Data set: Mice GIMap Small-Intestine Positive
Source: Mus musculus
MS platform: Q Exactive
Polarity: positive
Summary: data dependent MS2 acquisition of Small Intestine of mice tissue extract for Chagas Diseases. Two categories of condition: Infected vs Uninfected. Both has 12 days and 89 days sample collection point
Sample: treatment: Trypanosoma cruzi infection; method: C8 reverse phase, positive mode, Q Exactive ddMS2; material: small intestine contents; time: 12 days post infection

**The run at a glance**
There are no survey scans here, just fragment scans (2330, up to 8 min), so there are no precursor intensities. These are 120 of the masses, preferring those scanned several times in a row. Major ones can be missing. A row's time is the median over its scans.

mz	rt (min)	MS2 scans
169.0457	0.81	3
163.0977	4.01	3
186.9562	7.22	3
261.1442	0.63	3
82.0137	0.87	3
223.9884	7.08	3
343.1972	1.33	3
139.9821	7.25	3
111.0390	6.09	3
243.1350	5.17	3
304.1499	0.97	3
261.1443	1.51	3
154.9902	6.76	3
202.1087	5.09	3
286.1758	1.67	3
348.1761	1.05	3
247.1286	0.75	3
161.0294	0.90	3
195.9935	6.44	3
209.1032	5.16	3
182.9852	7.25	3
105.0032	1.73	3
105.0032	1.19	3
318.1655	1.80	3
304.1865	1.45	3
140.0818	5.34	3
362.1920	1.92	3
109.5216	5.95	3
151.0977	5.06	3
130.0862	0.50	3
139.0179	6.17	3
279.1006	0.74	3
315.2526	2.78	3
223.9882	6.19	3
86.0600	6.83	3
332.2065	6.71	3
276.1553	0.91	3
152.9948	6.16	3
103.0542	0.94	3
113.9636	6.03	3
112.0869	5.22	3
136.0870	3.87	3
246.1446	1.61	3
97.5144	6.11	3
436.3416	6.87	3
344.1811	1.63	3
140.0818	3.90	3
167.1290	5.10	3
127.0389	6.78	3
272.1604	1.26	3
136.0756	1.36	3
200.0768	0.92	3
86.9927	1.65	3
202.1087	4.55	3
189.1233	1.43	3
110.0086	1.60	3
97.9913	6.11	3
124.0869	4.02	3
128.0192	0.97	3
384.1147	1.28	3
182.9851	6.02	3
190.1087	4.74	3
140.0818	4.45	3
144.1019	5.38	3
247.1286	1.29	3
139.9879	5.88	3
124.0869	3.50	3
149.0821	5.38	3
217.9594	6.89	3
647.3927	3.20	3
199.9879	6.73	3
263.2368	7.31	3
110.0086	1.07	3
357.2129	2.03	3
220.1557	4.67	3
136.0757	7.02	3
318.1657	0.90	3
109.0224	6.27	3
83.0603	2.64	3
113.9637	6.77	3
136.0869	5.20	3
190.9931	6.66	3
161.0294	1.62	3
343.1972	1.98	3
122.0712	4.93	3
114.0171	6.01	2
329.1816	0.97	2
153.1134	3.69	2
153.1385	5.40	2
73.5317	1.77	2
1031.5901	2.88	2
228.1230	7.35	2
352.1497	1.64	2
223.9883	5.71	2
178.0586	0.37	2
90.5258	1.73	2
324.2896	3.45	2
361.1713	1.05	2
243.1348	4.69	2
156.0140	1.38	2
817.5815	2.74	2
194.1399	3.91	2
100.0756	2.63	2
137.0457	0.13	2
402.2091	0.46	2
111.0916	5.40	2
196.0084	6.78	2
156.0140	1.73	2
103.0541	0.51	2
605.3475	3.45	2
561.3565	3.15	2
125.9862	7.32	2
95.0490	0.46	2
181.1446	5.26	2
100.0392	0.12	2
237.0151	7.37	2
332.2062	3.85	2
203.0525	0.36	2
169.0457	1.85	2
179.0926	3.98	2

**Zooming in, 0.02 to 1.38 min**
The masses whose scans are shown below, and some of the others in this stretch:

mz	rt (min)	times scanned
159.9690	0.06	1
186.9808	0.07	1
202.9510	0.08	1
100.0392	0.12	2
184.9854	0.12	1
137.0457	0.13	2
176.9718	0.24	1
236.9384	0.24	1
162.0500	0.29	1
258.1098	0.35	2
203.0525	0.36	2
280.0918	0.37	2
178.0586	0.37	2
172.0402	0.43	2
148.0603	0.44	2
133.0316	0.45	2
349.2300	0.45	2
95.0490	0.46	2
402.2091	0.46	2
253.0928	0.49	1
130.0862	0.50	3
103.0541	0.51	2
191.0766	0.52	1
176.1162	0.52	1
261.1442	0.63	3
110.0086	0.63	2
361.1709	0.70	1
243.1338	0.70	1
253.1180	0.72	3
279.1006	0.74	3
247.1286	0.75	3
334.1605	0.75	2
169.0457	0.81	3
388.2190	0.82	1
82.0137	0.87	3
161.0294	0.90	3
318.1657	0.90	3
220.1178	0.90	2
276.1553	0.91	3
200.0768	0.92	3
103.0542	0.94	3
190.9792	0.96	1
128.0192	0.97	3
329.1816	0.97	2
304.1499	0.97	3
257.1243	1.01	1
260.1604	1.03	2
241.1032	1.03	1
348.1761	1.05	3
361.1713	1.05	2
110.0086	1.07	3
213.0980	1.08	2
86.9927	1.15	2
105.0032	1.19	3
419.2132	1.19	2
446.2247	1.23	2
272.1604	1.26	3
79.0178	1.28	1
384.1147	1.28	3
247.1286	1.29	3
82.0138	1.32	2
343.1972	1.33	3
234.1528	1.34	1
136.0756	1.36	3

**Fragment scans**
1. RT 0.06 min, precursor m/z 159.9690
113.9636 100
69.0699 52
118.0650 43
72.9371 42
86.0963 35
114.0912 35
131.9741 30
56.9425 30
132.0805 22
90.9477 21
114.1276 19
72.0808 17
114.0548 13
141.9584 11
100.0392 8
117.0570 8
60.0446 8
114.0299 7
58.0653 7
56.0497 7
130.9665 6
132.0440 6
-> Reads as iron adduct ion (FeC3H6NO3+).

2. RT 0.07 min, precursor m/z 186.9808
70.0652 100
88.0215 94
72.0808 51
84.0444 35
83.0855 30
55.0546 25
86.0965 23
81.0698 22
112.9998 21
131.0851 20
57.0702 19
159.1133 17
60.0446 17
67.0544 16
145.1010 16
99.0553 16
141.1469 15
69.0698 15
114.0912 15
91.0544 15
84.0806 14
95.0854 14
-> Likely inorganic or metal-containing ion. A better scan would help confirm this.

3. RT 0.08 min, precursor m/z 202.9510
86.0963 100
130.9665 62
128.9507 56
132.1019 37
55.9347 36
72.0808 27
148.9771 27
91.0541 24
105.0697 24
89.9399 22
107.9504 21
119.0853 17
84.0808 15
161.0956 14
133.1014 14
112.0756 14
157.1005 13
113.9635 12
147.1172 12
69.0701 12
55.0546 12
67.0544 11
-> Mass differences fit C2H2O3 to 128.9507.

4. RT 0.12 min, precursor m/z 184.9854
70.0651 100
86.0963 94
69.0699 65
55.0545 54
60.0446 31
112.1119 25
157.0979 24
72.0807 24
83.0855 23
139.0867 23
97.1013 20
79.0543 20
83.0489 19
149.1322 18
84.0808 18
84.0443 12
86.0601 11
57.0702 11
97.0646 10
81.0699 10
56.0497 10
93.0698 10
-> Unknown.

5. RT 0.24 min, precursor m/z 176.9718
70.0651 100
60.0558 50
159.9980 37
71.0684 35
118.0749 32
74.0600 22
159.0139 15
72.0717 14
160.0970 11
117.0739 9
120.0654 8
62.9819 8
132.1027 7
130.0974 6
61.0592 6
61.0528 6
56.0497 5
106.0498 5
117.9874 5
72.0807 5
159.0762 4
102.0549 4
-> Not annotated.

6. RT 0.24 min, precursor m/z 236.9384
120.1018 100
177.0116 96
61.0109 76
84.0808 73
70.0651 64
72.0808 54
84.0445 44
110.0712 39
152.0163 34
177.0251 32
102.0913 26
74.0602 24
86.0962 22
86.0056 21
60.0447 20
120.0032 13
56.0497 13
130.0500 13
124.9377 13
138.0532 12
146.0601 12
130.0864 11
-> Unknown.

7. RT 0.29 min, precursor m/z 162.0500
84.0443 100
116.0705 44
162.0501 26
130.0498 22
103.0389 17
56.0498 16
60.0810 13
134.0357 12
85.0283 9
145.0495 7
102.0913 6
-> Low-mass fragments fit 84.0443 C4H6NO+.

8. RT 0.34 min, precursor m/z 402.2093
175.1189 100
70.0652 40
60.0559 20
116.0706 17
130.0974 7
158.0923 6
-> C15H28N7O6+; most likely C15H27N7O6 as [M+H]+. No structure assigned.
Assigned peaks: 70.0652 C4H8N+; 116.0706 C5H10NO2+; 130.0974 C5H12N3O+; 158.0923 C6H12N3O2+; 175.1189 C6H15N4O2+

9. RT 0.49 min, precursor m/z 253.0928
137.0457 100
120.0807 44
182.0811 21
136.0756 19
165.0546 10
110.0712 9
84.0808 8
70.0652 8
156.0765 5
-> Likely Deoxyinosine, O=c1[nH]cnc2c1ncn2C1CC(O)C(CO)O1 (C10H12N4O4, [M+H]+). Class: Purine nucleosides.
Structure candidates for C10H12N4O4 [M+H]+, most likely first: 0.75 Deoxyinosine, O=c1[nH]cnc2c1ncn2C1CC(O)C(CO)O1; 0.25 none of these
Assigned peaks: 70.0652 C4H8N+; 84.0808 C5H10N+; 110.0712 C5H8N3+; 120.0807 C8H10N+; 136.0756 C8H10NO+; 137.0457 C5H5N4O+ (piece *n1cnc2c(=O)[nH]cnc21); 156.0765 C6H10N3O2+; 182.0811 C9H12NO3+

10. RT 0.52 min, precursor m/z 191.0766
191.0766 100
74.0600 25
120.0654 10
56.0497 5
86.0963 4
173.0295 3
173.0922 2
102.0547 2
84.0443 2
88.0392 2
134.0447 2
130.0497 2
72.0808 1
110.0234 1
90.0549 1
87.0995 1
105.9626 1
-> Low-mass fragments fit 120.0654 C4H10NO3+, 88.0392 C3H6NO2+.

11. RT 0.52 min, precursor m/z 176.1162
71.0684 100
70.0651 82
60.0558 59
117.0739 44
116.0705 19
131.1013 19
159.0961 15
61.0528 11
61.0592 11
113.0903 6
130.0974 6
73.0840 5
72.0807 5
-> Low-mass fragments fit 116.0705 C5H10NO2+, 70.0651 C4H8N+.

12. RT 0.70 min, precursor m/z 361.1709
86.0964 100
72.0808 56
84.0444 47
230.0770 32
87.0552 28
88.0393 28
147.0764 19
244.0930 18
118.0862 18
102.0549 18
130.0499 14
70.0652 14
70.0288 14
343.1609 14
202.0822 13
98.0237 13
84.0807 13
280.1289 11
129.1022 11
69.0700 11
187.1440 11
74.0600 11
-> Tentatively Asp-Gln-Val, CC(C)C(NC(=O)C(CCC(N)=O)NC(=O)C(N)CC(=O)O)C(=O)O or a related isomer (C14H24N4O7, [M+H]+).
Assigned peaks: 69.0700 C5H9+; 70.0288 C3H4NO+; 70.0652 C4H8N+; 72.0808 C4H10N+; 74.0600 C3H8NO+; 84.0444 C4H6NO+; 84.0807 C5H10N+; 86.0964 C5H12N+; 87.0552 C3H7N2O+; 88.0393 C3H6NO2+; 98.0237 C4H4NO2+; 102.0549 C4H8NO2+; 118.0862 C5H12NO2+; 129.1022 C6H13N2O+; 130.0499 C5H8NO3+; 147.0764 C5H11N2O3+; 187.1440 C9H19N2O2+; 202.0822 C7H12N3O4+; 230.0770 C8H12N3O5+; 244.0930 C9H14N3O5+; 280.1289 C13H18N3O4+; 343.1609 C14H23N4O6+

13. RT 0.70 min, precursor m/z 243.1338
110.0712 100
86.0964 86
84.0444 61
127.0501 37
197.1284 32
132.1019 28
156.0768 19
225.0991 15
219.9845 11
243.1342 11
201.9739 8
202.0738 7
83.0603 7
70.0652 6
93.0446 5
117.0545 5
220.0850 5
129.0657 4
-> The ion is C11H19N2O4+. Class: Carboxylic acids and derivatives.
Assigned peaks: 70.0652 C4H8N+; 83.0603 C4H7N2+; 84.0444 C4H6NO+; 86.0964 C5H12N+; 93.0446 C5H5N2+; 117.0545 C5H9O3+; 127.0501 C5H7N2O2+; 129.0657 C5H9N2O2+; 132.1019 C6H14NO2+; 197.1284 C10H17N2O2+; 225.0991 C11H15NO4+•; 243.1342 C11H19N2O4+ (precursor)

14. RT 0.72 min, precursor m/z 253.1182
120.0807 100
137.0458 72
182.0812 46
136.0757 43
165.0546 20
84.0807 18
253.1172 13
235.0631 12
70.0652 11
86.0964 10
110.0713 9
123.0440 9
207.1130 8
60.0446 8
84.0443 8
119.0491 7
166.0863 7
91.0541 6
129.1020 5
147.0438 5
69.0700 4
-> Tentatively H-Phe-Ser-OH, NC(Cc1ccccc1)C(=O)NC(CO)C(=O)O or a related isomer (C12H16N2O4, [M+H]+). Class: Carboxylic acids and derivatives.
Structure candidates for C12H16N2O4 [M+H]+, most likely first: 0.40 H-Phe-Ser-OH, NC(Cc1ccccc1)C(=O)NC(CO)C(=O)O; 0.07 CC(N)C(=O)NC(Cc1ccc(O)cc1)C(=O)O; 0.53 none of these
Assigned peaks: 60.0446 C2H6NO+; 69.0700 C5H9+; 70.0652 C4H8N+; 84.0443 C4H6NO+; 84.0807 C5H10N+; 86.0964 C5H12N+; 91.0541 C7H7+; 119.0491 C8H7O+; 120.0807 C8H10N+; 123.0440 C7H7O2+; 129.1020 C6H13N2O+; 136.0757 C8H10NO+; 147.0438 C9H7O2+; 165.0546 C9H9O3+; 166.0863 C9H12NO2+; 182.0812 C9H12NO3+; 207.1130 C11H15N2O2+; 253.1172 C12H17N2O4+ (precursor)

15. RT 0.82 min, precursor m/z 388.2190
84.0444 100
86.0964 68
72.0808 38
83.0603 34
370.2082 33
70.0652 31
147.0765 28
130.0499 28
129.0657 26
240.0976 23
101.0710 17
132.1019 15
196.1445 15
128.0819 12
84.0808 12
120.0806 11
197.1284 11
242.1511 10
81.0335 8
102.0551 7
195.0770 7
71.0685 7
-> Tentatively Gln-Gln-Leu, CC(C)CC(NC(=O)C(CCC(N)=O)NC(=O)C(N)CCC(N)=O)C(=O)O or a related isomer (C16H29N5O6, [M+H]+). Class: Polypeptides.
Structure candidates for C16H29N5O6 [M+H]+, most likely first: 0.43 Gln-Gln-Leu, CC(C)CC(NC(=O)C(CCC(N)=O)NC(=O)C(N)CCC(N)=O)C(=O)O; 0.10 Gln-Gln-Ile, CCC(C)C(NC(=O)C(CCC(N)=O)NC(=O)C(N)CCC(N)=O)C(=O)O; 0.47 none of these
Assigned peaks: 70.0652 C4H8N+; 72.0808 C4H10N+; 81.0335 C5H5O+; 83.0603 C4H7N2+; 84.0444 C4H6NO+; 84.0808 C5H10N+; 86.0964 C5H12N+; 101.0710 C4H9N2O+; 102.0551 C4H8NO2+; 120.0806 C8H10N+; 128.0819 C5H10N3O+; 129.0657 C5H9N2O2+; 130.0499 C5H8NO3+; 132.1019 C6H14NO2+; 147.0765 C5H11N2O3+; 195.0770 C9H11N2O3+; 196.1445 C10H18N3O+; 197.1284 C10H17N2O2+; 240.0976 C10H14N3O4+; 370.2082 C16H28N5O5+

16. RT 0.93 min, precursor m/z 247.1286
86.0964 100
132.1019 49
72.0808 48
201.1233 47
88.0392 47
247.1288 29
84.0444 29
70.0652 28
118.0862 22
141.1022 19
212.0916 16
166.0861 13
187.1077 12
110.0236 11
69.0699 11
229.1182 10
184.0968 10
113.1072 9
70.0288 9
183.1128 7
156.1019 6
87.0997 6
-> C10H19N2O5+; most likely C10H18N2O5 as [M+H]+. No structure assigned. Class: Carboxylic acids and derivatives.
Assigned peaks: 69.0699 C5H9+; 70.0288 C3H4NO+; 70.0652 C4H8N+; 72.0808 C4H10N+; 84.0444 C4H6NO+; 86.0964 C5H12N+; 88.0392 C3H6NO2+; 110.0236 C5H4NO2+; 113.1072 C6H13N2+; 118.0862 C5H12NO2+; 132.1019 C6H14NO2+; 141.1022 C7H13N2O+; 156.1019 C8H14NO2+; 166.0861 C9H12NO2+; 183.1128 C9H15N2O2+; 184.0968 C9H14NO3+; 187.1077 C8H15N2O3+; 201.1233 C9H17N2O3+; 212.0916 C10H14NO4+; 229.1182 C10H17N2O4+; 247.1288 C10H19N2O5+ (precursor)

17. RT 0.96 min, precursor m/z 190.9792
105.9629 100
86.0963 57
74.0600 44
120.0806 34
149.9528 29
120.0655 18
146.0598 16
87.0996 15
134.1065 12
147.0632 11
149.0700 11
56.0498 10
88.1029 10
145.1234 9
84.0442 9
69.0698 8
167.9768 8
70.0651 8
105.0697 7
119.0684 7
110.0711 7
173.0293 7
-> Likely inorganic or metal-containing ion. A better scan would help confirm this.

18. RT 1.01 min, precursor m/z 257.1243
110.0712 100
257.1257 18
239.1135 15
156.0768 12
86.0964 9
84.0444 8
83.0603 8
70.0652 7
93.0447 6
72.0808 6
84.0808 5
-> Tentatively Histidylthreonine, CC(O)C(NC(=O)C(N)Cc1c[nH]cn1)C(=O)O or a related isomer (C10H16N4O4, [M+H]+). Class: Carboxylic acids and derivatives.
Assigned peaks: 70.0652 C4H8N+; 72.0808 C4H10N+; 83.0603 C4H7N2+; 84.0444 C4H6NO+; 84.0808 C5H10N+; 86.0964 C5H12N+; 93.0447 C5H5N2+; 110.0712 C5H8N3+; 156.0768 C6H10N3O2+; 239.1135 C10H15N4O3+; 257.1257 C10H17N4O4+ (precursor)

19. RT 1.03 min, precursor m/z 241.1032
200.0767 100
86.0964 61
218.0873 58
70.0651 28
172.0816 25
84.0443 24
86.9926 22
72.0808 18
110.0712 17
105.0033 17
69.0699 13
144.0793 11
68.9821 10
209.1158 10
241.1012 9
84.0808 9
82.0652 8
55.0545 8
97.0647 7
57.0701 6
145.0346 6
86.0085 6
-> Low-mass fragments fit 110.0712 C5H8N3+, 97.0647 C6H9O+, 69.0699 C5H9+, 57.0701 C4H9+, 55.0545 C4H7+.

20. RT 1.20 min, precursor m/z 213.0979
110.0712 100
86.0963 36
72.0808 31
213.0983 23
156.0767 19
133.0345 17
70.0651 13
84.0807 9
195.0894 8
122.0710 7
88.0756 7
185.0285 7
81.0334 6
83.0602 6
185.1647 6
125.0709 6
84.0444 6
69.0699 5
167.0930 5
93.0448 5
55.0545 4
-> Tentatively Gly-his, NCC(=O)NC(Cc1cnc[nH]1)C(=O)O or a related isomer (C8H12N4O3, [M+H]+). Class: Carboxylic acids and derivatives.
Assigned peaks: 55.0545 C4H7+; 69.0699 C5H9+; 70.0651 C4H8N+; 72.0808 C4H10N+; 81.0334 C5H5O+; 83.0602 C4H7N2+; 84.0444 C4H6NO+; 84.0807 C5H10N+; 86.0963 C5H12N+; 88.0756 C4H10NO+; 93.0448 C5H5N2+; 110.0712 C5H8N3+; 122.0710 C6H8N3+; 125.0709 C6H9N2O+; 156.0767 C6H10N3O2+; 167.0930 C7H11N4O+; 213.0983 C8H13N4O3+ (precursor)

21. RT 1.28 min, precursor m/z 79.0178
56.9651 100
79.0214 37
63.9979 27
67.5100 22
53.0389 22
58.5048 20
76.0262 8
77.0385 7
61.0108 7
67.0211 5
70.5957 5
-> The ion is C5H3O+. This ion alone may not settle the call. Some main peaks are unassigned, so the spectrum may be mixed.

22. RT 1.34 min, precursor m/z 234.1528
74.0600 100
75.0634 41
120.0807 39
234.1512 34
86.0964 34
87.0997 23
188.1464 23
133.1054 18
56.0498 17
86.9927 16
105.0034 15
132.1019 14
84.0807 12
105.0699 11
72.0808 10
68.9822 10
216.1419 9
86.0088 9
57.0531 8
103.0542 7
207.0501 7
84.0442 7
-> Tentatively Ile-Thr, CCC(C)C(N)C(=O)NC(C(=O)O)C(C)O or a related isomer (C10H20N2O4, [M+H]+). Class: Carboxylic acids and derivatives. The selected precursor is its M+1 isotope peak.

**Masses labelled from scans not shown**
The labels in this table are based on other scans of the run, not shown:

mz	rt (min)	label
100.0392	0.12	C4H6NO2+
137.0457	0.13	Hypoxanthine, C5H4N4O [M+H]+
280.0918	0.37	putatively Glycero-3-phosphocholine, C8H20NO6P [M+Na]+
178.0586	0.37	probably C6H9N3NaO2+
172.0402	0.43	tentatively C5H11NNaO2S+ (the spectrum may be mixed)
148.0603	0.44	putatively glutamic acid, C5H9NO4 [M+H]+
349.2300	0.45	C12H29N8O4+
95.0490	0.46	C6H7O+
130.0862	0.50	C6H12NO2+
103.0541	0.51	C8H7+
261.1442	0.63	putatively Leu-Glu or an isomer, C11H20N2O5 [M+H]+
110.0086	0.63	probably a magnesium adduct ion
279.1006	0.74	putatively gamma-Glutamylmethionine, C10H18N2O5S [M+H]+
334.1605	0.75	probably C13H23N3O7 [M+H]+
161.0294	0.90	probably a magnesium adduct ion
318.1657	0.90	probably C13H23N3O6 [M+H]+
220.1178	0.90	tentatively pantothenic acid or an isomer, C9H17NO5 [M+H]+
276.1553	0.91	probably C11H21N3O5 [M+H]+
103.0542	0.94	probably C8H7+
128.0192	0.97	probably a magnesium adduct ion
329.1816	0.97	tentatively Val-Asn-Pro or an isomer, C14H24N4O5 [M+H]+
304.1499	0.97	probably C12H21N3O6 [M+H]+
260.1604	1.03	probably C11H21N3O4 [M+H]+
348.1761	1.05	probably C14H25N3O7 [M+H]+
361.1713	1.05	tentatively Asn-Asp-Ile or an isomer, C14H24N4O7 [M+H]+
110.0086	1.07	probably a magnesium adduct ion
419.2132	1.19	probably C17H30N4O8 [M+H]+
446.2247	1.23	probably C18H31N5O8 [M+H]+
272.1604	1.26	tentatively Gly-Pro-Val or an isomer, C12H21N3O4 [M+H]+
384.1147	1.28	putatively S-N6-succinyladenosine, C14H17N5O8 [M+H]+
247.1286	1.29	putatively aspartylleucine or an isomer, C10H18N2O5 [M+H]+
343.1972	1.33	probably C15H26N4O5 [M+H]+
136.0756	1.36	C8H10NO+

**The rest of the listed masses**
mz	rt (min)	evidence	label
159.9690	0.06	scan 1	probably an iron adduct ion
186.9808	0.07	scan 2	probably an inorganic or metal-containing ion
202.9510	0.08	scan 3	not assigned
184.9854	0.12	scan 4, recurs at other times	not assigned (perhaps background, or a peak's tail)
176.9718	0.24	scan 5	not assigned
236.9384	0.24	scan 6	not assigned
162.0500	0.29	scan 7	not assigned
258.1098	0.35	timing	probably [M+H]+ of the molecule that gives 280.0918 (putatively Glycero-3-phosphocholine)
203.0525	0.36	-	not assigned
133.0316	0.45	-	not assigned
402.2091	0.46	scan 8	probably C15H27N7O6 [M+H]+
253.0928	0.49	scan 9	likely Deoxyinosine, C10H12N4O4 [M+H]+
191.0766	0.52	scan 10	not assigned
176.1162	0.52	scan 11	not assigned
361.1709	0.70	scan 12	tentatively Asp-Gln-Val or an isomer, C14H24N4O7 [M+H]+
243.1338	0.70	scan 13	C11H19N2O4+
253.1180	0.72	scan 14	tentatively H-Phe-Ser-OH or an isomer, C12H16N2O4 [M+H]+
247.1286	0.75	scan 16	probably C10H18N2O5 [M+H]+
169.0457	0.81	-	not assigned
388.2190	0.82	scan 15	tentatively Gln-Gln-Leu or an isomer, C16H29N5O6 [M+H]+
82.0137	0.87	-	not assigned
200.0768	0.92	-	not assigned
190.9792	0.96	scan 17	probably an inorganic or metal-containing ion
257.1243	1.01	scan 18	tentatively Histidylthreonine or an isomer, C10H16N4O4 [M+H]+
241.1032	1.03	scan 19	not assigned
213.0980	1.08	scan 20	tentatively Gly-his or an isomer, C8H12N4O3 [M+H]+
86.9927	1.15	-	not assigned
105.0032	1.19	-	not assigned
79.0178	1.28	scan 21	probably C5H3O+ (the spectrum may be mixed)
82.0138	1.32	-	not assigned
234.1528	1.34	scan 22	perhaps an isotope peak of C10H21N2O4+

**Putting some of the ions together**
- At 0.37 min, 2 masses probably come from one molecule, putatively Glycero-3-phosphocholine (C8H20NO6P): 280.0918 [M+Na]+ and 258.1098 [M+H]+.